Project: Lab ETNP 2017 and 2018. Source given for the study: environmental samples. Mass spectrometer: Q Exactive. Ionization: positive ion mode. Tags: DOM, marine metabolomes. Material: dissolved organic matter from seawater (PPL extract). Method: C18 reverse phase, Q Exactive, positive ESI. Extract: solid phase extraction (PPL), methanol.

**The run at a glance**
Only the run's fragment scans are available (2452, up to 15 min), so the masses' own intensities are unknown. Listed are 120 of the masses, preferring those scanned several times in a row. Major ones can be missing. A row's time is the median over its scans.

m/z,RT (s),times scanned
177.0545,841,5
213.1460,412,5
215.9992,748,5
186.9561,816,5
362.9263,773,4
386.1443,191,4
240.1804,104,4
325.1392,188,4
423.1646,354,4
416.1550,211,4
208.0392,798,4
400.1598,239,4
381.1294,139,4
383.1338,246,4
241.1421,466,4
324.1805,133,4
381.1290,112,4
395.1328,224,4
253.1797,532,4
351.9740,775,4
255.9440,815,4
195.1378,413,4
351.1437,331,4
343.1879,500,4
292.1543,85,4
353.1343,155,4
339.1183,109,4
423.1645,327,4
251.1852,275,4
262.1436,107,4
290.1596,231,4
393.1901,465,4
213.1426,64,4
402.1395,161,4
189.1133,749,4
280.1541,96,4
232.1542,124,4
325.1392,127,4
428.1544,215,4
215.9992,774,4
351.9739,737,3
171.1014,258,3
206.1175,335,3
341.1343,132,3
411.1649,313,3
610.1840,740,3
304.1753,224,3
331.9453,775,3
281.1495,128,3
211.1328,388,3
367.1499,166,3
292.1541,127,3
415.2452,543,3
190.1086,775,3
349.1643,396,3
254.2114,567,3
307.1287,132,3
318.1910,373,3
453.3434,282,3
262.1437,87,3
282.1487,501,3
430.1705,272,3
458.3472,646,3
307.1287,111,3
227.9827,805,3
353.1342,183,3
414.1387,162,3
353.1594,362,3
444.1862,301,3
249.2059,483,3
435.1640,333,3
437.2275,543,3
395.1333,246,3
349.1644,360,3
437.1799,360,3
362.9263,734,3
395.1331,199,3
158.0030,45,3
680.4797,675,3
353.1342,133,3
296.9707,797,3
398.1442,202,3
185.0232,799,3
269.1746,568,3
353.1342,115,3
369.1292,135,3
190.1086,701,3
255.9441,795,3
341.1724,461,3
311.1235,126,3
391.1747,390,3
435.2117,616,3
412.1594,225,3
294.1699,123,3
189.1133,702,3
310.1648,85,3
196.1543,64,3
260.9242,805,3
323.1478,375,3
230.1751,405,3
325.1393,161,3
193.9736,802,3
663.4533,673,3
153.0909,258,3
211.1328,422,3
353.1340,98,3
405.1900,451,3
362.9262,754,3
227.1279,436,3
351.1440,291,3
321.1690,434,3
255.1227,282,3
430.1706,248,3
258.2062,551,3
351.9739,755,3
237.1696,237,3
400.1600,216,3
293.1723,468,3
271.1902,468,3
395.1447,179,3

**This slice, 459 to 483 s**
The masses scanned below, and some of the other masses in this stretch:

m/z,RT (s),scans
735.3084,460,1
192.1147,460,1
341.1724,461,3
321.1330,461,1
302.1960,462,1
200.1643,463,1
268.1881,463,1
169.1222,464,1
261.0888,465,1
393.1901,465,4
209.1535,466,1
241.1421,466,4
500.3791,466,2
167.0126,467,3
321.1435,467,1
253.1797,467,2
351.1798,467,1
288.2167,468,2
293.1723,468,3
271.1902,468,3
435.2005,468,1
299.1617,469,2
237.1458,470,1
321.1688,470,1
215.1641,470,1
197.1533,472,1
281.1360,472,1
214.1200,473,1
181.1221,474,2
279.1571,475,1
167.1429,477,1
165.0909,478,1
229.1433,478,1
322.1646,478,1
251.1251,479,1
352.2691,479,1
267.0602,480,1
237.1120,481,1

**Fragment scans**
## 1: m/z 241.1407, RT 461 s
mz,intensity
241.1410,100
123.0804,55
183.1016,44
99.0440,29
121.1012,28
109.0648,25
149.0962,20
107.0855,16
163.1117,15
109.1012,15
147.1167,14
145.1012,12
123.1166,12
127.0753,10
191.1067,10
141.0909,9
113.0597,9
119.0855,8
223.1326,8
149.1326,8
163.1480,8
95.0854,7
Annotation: Candidate ion formulas, none certain: C11H22NaO4+, score 0.21. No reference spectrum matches.

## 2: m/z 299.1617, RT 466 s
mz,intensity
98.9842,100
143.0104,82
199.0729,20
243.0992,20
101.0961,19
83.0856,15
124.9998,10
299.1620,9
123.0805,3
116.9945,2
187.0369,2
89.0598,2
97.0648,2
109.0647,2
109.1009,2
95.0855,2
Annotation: [M+H]+ of C12H27O6P; a weak lead is Bis(2-butoxyethyl) hydrogen phosphate, CCCCOCCOP(=O)(O)OCCOCCCC or something close to it. (p = 0.55). Likely class: Organic phosphoric acids and derivatives.
Possible structures for C12H27O6P [M+H]+ (probability):
Bis(2-butoxyethyl) hydrogen phosphate, CCCCOCCOP(=O)(O)OCCOCCCC (14%)
not listed (86%)
Peak assignments:
299.1620 C12H28O6P+ (precursor)
243.0992 C8H20O6P+ (C4H8 lost)
199.0729 C6H16O5P+
143.0104 C2H8O5P+
124.9998 C2H6O4P+
101.0961 C6H13O+
98.9842 H4O4P+
83.0856 C6H11+

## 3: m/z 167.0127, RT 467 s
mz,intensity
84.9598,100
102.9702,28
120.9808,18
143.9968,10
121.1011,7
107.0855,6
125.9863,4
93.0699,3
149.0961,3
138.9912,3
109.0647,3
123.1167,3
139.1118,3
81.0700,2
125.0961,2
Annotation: Reads as inorganic or metal-containing ion. (p = 0.80)

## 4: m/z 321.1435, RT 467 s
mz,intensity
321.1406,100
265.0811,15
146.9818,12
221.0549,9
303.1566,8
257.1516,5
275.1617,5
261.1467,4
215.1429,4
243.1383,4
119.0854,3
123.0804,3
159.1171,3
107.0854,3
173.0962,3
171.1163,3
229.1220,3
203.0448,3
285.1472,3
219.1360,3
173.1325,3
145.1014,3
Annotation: Neutral losses: C4H8 to 265.0811. Low-mass fragments fit 159.1171 C12H15+, 145.1014 C11H13+, 123.0804 C8H11O+, 119.0854 C9H11+, 107.0854 C8H11+. No confident formula. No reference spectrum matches.

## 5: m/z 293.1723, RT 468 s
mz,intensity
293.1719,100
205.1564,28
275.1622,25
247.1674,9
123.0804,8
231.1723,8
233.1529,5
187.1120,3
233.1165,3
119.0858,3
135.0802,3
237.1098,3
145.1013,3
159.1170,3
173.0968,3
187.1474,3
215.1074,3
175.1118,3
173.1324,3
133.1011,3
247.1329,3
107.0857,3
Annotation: Ion C15H26NaO4+, likely [M+Na]+ of C15H26O4; structure open. (p = 0.78).
Peak assignments:
293.1719 C15H26NaO4+ (precursor)
275.1622 C15H24NaO3+ (H2O lost)
247.1674 C14H24NaO2+ (CH2O2 lost)
237.1098 C11H18NaO4+ (C4H8 lost)
233.1529 C15H21O2+
231.1723 C14H24NaO+ (CH2O3 lost)
205.1564 C12H22NaO+ (C3H4O3 lost)
187.1474 C14H19+
187.1120 C13H15O+
175.1118 C12H15O+
173.1324 C13H17+
173.0968 C12H13O+
159.1170 C12H15+
145.1013 C11H13+
135.0802 C9H11O+
133.1011 C10H13+
123.0804 C8H11O+
119.0858 C9H11+
107.0857 C8H11+

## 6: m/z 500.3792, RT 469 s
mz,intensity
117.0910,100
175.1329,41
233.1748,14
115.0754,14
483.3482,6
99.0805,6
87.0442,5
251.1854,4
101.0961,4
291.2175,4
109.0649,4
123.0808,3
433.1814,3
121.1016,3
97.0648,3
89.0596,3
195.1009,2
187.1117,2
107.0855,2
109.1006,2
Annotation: [M+NH4]+ of C24H50O9, probably PPG (8), CC(O)COC(C)COC(C)COC(C)COC(C)COC(C)COC(C)COC(C)CO. (p = 0.75). Likely class: Organooxygen compounds.
Possible structures for C24H50O9 [M+NH4]+ (probability):
PPG (8), CC(O)COC(C)COC(C)COC(C)COC(C)COC(C)COC(C)COC(C)CO (75%)
OCCCOCCCOCCCOCCCOCCCOCCCOCCCOCCCO (5%)
CC(O)COC(C)COC(C)COC(C)COCC(C)OCC(C)OCC(C)OCC(C)O (4%)
not listed (16%)
Peak assignments:
251.1854 C12H27O5+
233.1748 C12H25O4+
175.1329 C9H19O3+
117.0910 C6H13O2+
115.0754 C6H11O2+
101.0961 C6H13O+
99.0805 C6H11O+
87.0442 C4H7O2+

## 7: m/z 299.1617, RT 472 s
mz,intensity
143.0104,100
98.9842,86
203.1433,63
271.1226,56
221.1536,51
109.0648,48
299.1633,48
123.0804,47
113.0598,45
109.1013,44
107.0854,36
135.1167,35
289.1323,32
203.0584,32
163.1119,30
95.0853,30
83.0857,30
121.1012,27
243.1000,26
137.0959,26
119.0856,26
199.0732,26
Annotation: [M+H]+ of C12H27O6P; a weak lead is Bis(2-butoxyethyl) hydrogen phosphate, CCCCOCCOP(=O)(O)OCCOCCCC or something close to it. (p = 0.51). Likely class: Organic phosphoric acids and derivatives. This scan alone may not settle the call.
Possible structures for C12H27O6P [M+H]+ (probability):
Bis(2-butoxyethyl) hydrogen phosphate, CCCCOCCOP(=O)(O)OCCOCCCC (13%)
not listed (87%)
Peak assignments:
299.1633 C12H28O6P+ (precursor)
243.1000 C8H20O6P+ (C4H8 lost)
199.0732 C6H16O5P+
163.1119 C11H15O+
143.0104 C2H8O5P+
137.0959 C9H13O+
135.1167 C10H15+
123.0804 C8H11O+
121.1012 C9H13+
119.0856 C9H11+
113.0598 C6H9O2+
109.1013 C8H13+
109.0648 C7H9O+
107.0854 C8H11+
98.9842 H4O4P+
95.0853 C7H11+
83.0857 C6H11+

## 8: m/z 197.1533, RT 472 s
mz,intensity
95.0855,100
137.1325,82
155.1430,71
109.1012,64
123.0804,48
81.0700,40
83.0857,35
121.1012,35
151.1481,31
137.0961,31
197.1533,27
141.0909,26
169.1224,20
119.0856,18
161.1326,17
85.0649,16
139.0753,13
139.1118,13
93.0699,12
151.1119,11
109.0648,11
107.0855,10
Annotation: The ion is C12H21O2+. (p = 1.00).
Peak assignments:
197.1533 C12H21O2+ (precursor)
169.1224 C10H17O2+ (C2H4 lost)
161.1326 C12H17+ (2 H2O lost)
155.1430 C10H19O+ (C2H2O lost)
151.1481 C11H19+ (CH2O2 lost)
151.1119 C10H15O+ (C2H6O lost)
141.0909 C8H13O2+ (C4H8 lost)
139.1118 C9H15O+ (C3H6O lost)
139.0753 C8H11O2+ (C4H10 lost)
137.1325 C10H17+ (C2H4O2 lost)
137.0961 C9H13O+ (C3H8O lost)
123.0804 C8H11O+ (C4H10O lost)
121.1012 C9H13+ (C3H8O2 lost)
119.0856 C9H11+
109.1012 C8H13+ (C4H8O2 lost)
109.0648 C7H9O+ (C5H12O lost)
107.0855 C8H11+ (C4H10O2 lost)
95.0855 C7H11+
93.0699 C7H9+
85.0649 C5H9O+
83.0857 C6H11+
81.0700 C6H9+

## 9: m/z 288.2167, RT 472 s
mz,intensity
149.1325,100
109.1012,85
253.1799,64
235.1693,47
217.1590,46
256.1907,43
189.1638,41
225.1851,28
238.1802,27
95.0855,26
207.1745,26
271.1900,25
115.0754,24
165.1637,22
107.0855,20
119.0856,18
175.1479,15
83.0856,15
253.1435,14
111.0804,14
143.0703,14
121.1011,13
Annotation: Comes out with scan 5, and the two masses fit one molecule, C15H26O4, as [M+Na]+ there and [M+NH4]+ here. So this ion is probably C15H30NO4+.
Peak assignments:
271.1900 C15H27O4+ (NH3 lost)
256.1907 C14H26NO3+ (CH4O lost)
253.1799 C15H25O3+ (H2O + NH3 lost)
238.1802 C14H24NO2+
235.1693 C15H23O2+ (2 H2O + NH3 lost)
225.1851 C14H25O2+ (CH5NO2 lost)
217.1590 C15H21O+
207.1745 C14H23O+
189.1638 C14H21+
175.1479 C13H19+
165.1637 C12H21+
149.1325 C11H17+
143.0703 C7H11O3+
121.1011 C9H13+
119.0856 C9H11+
115.0754 C6H11O2+
111.0804 C7H11O+
109.1012 C8H13+
107.0855 C8H11+
95.0855 C7H11+
83.0856 C6H11+

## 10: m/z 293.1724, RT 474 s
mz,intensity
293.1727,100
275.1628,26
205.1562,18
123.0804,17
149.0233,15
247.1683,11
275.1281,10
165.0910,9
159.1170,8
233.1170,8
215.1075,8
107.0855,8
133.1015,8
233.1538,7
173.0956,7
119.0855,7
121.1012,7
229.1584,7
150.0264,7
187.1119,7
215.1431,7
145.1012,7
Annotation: Ion C15H26NaO4+, likely [M+Na]+ of C15H26O4; structure open. This scan alone may not settle the call. (p = 0.71).
Peak assignments:
293.1727 C15H26NaO4+ (precursor)
233.1538 C15H21O2+
215.1431 C15H19O+
205.1562 C12H22NaO+ (C3H4O3 lost)
187.1119 C13H15O+
173.0956 C12H13O+
165.0910 C10H13O2+
159.1170 C12H15+
145.1012 C11H13+
133.1015 C10H13+
123.0804 C8H11O+
121.1012 C9H13+
119.0855 C9H11+
107.0855 C8H11+

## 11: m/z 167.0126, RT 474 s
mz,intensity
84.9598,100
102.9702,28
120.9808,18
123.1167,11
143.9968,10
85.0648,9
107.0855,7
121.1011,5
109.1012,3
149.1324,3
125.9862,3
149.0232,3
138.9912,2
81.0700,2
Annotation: Reads as inorganic or metal-containing ion. (p = 0.80)

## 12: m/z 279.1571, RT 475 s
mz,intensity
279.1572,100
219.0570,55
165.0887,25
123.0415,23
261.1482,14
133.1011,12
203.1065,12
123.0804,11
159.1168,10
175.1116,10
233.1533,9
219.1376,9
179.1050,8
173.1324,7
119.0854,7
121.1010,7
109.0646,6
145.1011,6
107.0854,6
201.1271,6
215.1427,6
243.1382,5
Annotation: Tentative composition C14H24NaO4+. Another ion of the same compound would help confirm this. (p = 0.76).
Peak assignments:
279.1572 C14H24NaO4+ (precursor)
219.1376 C14H19O2+
201.1271 C14H17O+
179.1050 C9H16NaO2+
175.1116 C12H15O+
173.1324 C13H17+
165.0887 C8H14NaO2+
159.1168 C12H15+
145.1011 C11H13+
133.1011 C10H13+
123.0804 C8H11O+
123.0415 C5H8NaO2+
121.1010 C9H13+
119.0854 C9H11+
109.0646 C7H9O+
107.0854 C8H11+

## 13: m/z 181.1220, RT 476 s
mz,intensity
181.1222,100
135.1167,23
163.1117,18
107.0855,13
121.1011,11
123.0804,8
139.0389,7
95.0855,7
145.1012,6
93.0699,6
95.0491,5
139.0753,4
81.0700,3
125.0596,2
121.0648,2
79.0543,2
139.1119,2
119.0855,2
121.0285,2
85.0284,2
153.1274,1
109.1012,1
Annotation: [M+H]+ of Dihydroactinidiolide (C11H16O2); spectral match. CC1(C)CCCC2(C)OC(=O)C=C12. (Organoheterocyclic compounds > Benzofurans).
Peak assignments:
181.1222 C11H17O2+ (precursor)
163.1117 C11H15O+ (H2O lost)
153.1274 C10H17O+ (CO lost)
145.1012 C11H13+ (2 H2O lost)
139.0753 C8H11O2+ (C3H6 lost)
135.1167 C10H15+ (CH2O2 lost)
125.0596 C7H9O2+ (C4H8 lost)
123.0804 C8H11O+ (C3H6O lost)
121.1011 C9H13+ (C2H4O2 lost)
121.0648 C8H9O+ (C3H8O lost)
119.0855 C9H11+ (C2H6O2 lost)
109.1012 C8H13+ (C3H4O2 lost)
107.0855 C8H11+ (C3H6O2 lost)
95.0855 C7H11+ (C4H6O2 lost)
93.0699 C7H9+ (C4H8O2 lost)
81.0700 C6H9+
79.0543 C6H7+

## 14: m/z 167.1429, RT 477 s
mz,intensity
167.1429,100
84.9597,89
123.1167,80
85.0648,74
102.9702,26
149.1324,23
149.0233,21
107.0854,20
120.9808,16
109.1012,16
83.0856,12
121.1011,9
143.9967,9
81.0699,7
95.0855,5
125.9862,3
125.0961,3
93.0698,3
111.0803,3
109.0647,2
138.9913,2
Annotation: The ion is C11H19O+. (p = 1.00).
Possible structures for C11H18O [M+H]+ (probability):
2,6,6-Trimethyl-1-cyclohexene-1-acetaldehyde, CC1=C(CC=O)C(C)(C)CCC1 (24%)
not listed (76%)
Peak assignments:
167.1429 C11H19O+ (precursor)
149.1324 C11H17+ (H2O lost)
123.1167 C9H15+ (C2H4O lost)
121.1011 C9H13+ (C2H6O lost)
109.1012 C8H13+ (C3H6O lost)
107.0854 C8H11+ (C3H8O lost)
95.0855 C7H11+ (C4H8O lost)
85.0648 C5H9O+ (C6H10 lost)
83.0856 C6H11+ (C5H8O lost)
81.0699 C6H9+ (C5H10O lost)

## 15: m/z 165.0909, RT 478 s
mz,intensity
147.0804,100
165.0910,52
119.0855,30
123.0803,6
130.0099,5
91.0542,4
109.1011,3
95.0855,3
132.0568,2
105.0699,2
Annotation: The ion is C10H13O2+. (p = 1.00).
Peak assignments:
165.0910 C10H13O2+ (precursor)
147.0804 C10H11O+ (H2O lost)
123.0803 C8H11O+ (C2H2O lost)
119.0855 C9H11+ (CH2O2 lost)
91.0542 C7H7+ (C3H6O2 lost)

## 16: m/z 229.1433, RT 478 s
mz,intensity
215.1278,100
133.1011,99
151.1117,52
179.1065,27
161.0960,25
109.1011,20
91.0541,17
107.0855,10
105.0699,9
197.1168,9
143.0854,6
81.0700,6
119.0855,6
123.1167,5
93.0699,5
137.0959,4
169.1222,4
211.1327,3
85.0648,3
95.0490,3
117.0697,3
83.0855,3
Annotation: Ion C12H21O4+, likely [M+H]+ of C12H20O4; structure open. (p = 0.99).
Peak assignments:
215.1278 C11H19O4+ (CH2 lost)
197.1168 C11H17O3+ (CH4O lost)
179.1065 C11H15O2+
161.0960 C11H13O+
151.1117 C10H15O+ (C2H6O3 lost)
143.0854 C11H11+
137.0959 C9H13O+ (C3H8O3 lost)
133.1011 C10H13+
123.1167 C9H15+
119.0855 C9H11+
109.1011 C8H13+
107.0855 C8H11+
105.0699 C8H9+
93.0699 C7H9+
91.0541 C7H7+
81.0700 C6H9+

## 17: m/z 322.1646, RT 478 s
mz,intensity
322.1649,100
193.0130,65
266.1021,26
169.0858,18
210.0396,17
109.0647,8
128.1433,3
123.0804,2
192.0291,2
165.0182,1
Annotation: Tentative composition C17H24NO5+. (p = 0.79).
Peak assignments:
322.1649 C17H24NO5+ (precursor)
266.1021 C13H16NO5+ (C4H8 lost)
210.0396 C9H8NO5+
193.0130 C9H5O5+
169.0858 C9H13O3+
128.1433 C8H18N+
109.0647 C7H9O+

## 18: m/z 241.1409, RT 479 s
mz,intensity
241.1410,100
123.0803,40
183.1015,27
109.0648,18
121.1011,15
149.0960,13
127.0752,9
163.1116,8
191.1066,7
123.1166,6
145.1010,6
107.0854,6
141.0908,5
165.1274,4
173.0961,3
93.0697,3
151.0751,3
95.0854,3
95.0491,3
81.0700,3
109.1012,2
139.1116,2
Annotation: Candidate ion formulas, none certain: C11H22NaO4+, score 0.20. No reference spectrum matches.

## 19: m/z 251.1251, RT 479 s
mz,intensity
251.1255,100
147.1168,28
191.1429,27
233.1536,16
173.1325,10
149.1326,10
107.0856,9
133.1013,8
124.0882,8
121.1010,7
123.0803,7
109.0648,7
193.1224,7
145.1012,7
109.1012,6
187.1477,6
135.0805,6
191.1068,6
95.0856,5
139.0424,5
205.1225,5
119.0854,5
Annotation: Appears at about the same time as scan 16, and the two masses fit one molecule, C12H20O4, as [M+H]+ there and [M+Na]+ here. The ion is then C12H20NaO4+.
Peak assignments:
251.1255 C12H20NaO4+ (precursor)
193.1224 C12H17O2+
191.1068 C12H15O2+
149.1326 C11H17+
147.1168 C11H15+
145.1012 C11H13+
135.0805 C9H11O+
133.1013 C10H13+
123.0803 C8H11O+
121.1010 C9H13+
119.0854 C9H11+
109.1012 C8H13+
109.0648 C7H9O+
107.0856 C8H11+
95.0856 C7H11+

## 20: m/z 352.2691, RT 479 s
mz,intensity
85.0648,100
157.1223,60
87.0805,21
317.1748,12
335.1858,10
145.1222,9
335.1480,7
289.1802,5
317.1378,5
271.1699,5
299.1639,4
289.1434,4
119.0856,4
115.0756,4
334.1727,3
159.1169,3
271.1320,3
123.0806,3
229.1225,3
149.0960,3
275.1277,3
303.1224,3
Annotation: Tentative composition C17H38NO6+. (p = 0.75).
Peak assignments:
157.1223 C9H17O2+
145.1222 C8H17O2+
87.0805 C5H11O+
85.0648 C5H9O+

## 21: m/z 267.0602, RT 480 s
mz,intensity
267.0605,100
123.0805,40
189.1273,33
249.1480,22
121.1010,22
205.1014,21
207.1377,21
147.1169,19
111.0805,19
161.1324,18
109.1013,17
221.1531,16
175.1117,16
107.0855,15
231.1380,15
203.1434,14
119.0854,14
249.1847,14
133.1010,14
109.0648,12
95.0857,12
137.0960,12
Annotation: Low-mass fragments fit 109.0648 C7H9O+. No confident formula. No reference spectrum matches.

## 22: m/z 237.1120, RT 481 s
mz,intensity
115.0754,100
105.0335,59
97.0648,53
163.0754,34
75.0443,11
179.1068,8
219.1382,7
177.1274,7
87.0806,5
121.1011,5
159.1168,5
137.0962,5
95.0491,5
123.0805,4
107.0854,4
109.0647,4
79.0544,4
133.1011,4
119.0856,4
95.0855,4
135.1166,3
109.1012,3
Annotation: Ion C13H17O4+, likely [M+H]+ of C13H16O4; structure open. (p = 0.94). Likely class: Benzene and substituted derivatives.
Peak assignments:
179.1068 C11H15O2+ (C2H2O2 lost)
163.0754 C10H11O2+ (C3H6O2 lost)
159.1168 C12H15+ (CH2O4 lost)
137.0962 C9H13O+
123.0805 C8H11O+
121.1011 C9H13+
115.0754 C6H11O2+
109.0647 C7H9O+
107.0854 C8H11+
105.0335 C7H5O+
97.0648 C6H9O+
95.0491 C6H7O+
87.0806 C5H11O+
75.0443 C3H7O2+

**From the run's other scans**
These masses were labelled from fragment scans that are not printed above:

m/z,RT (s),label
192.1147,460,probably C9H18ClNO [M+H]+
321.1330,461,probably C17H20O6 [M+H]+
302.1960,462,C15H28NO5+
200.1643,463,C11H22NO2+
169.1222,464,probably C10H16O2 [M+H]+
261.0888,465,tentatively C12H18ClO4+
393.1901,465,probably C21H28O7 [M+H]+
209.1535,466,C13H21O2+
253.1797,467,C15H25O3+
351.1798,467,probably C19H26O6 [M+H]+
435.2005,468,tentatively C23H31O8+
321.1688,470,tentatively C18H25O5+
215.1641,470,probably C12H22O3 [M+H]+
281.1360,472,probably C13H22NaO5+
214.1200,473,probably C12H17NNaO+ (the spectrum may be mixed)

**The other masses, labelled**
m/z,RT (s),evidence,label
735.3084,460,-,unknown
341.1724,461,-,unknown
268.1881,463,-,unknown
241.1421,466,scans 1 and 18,unknown
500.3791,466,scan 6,"likely PPG (8), C24H50O9 [M+NH4]+, usually a lab contaminant"
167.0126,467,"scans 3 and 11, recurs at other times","probably an inorganic or metal-containing ion (perhaps background, or a peak's tail)"
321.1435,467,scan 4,unknown
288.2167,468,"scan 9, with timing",probably [M+NH4]+ of the molecule that gives 293.1723 (C15H26O4)
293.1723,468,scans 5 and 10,probably C15H26O4 [M+Na]+
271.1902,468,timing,probably [M+H]+ of the molecule that gives 293.1723 (C15H26O4)
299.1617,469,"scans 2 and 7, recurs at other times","tentatively Bis(2-butoxyethyl) hydrogen phosphate or an isomer, C12H27O6P [M+H]+, usually a lab contaminant (perhaps background, or a peak's tail)"
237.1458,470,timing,probably [M+Na]+ of the molecule that gives 215.1641 (C12H22O3)
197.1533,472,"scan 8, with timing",probably [M+H-H2O]+ of the molecule that gives 215.1641 (C12H22O3)
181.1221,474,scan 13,"putatively Dihydroactinidiolide, C11H16O2 [M+H]+"
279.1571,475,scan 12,tentatively C14H24NaO4+
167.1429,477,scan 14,C11H19O+
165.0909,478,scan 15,C10H13O2+
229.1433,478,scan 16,probably C12H20O4 [M+H]+
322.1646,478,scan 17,tentatively C17H24NO5+
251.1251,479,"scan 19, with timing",probably [M+Na]+ of the molecule that gives 229.1433 (C12H20O4)
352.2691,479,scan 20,tentatively C17H38NO6+
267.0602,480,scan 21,unknown
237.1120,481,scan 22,probably C13H16O4 [M+H]+

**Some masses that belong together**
- At 468 s, 3 masses probably come from one molecule, C15H26O4: 293.1723 [M+Na]+, 271.1902 [M+H]+ and 288.2167 [M+NH4]+.
- At 470 s, 3 masses probably come from one molecule, C12H22O3: 215.1641 [M+H]+, 237.1458 [M+Na]+ and 197.1533 [M+H-H2O]+.
- At 478 s, 2 masses probably come from one molecule, C12H20O4: 229.1433 [M+H]+ and 251.1251 [M+Na]+.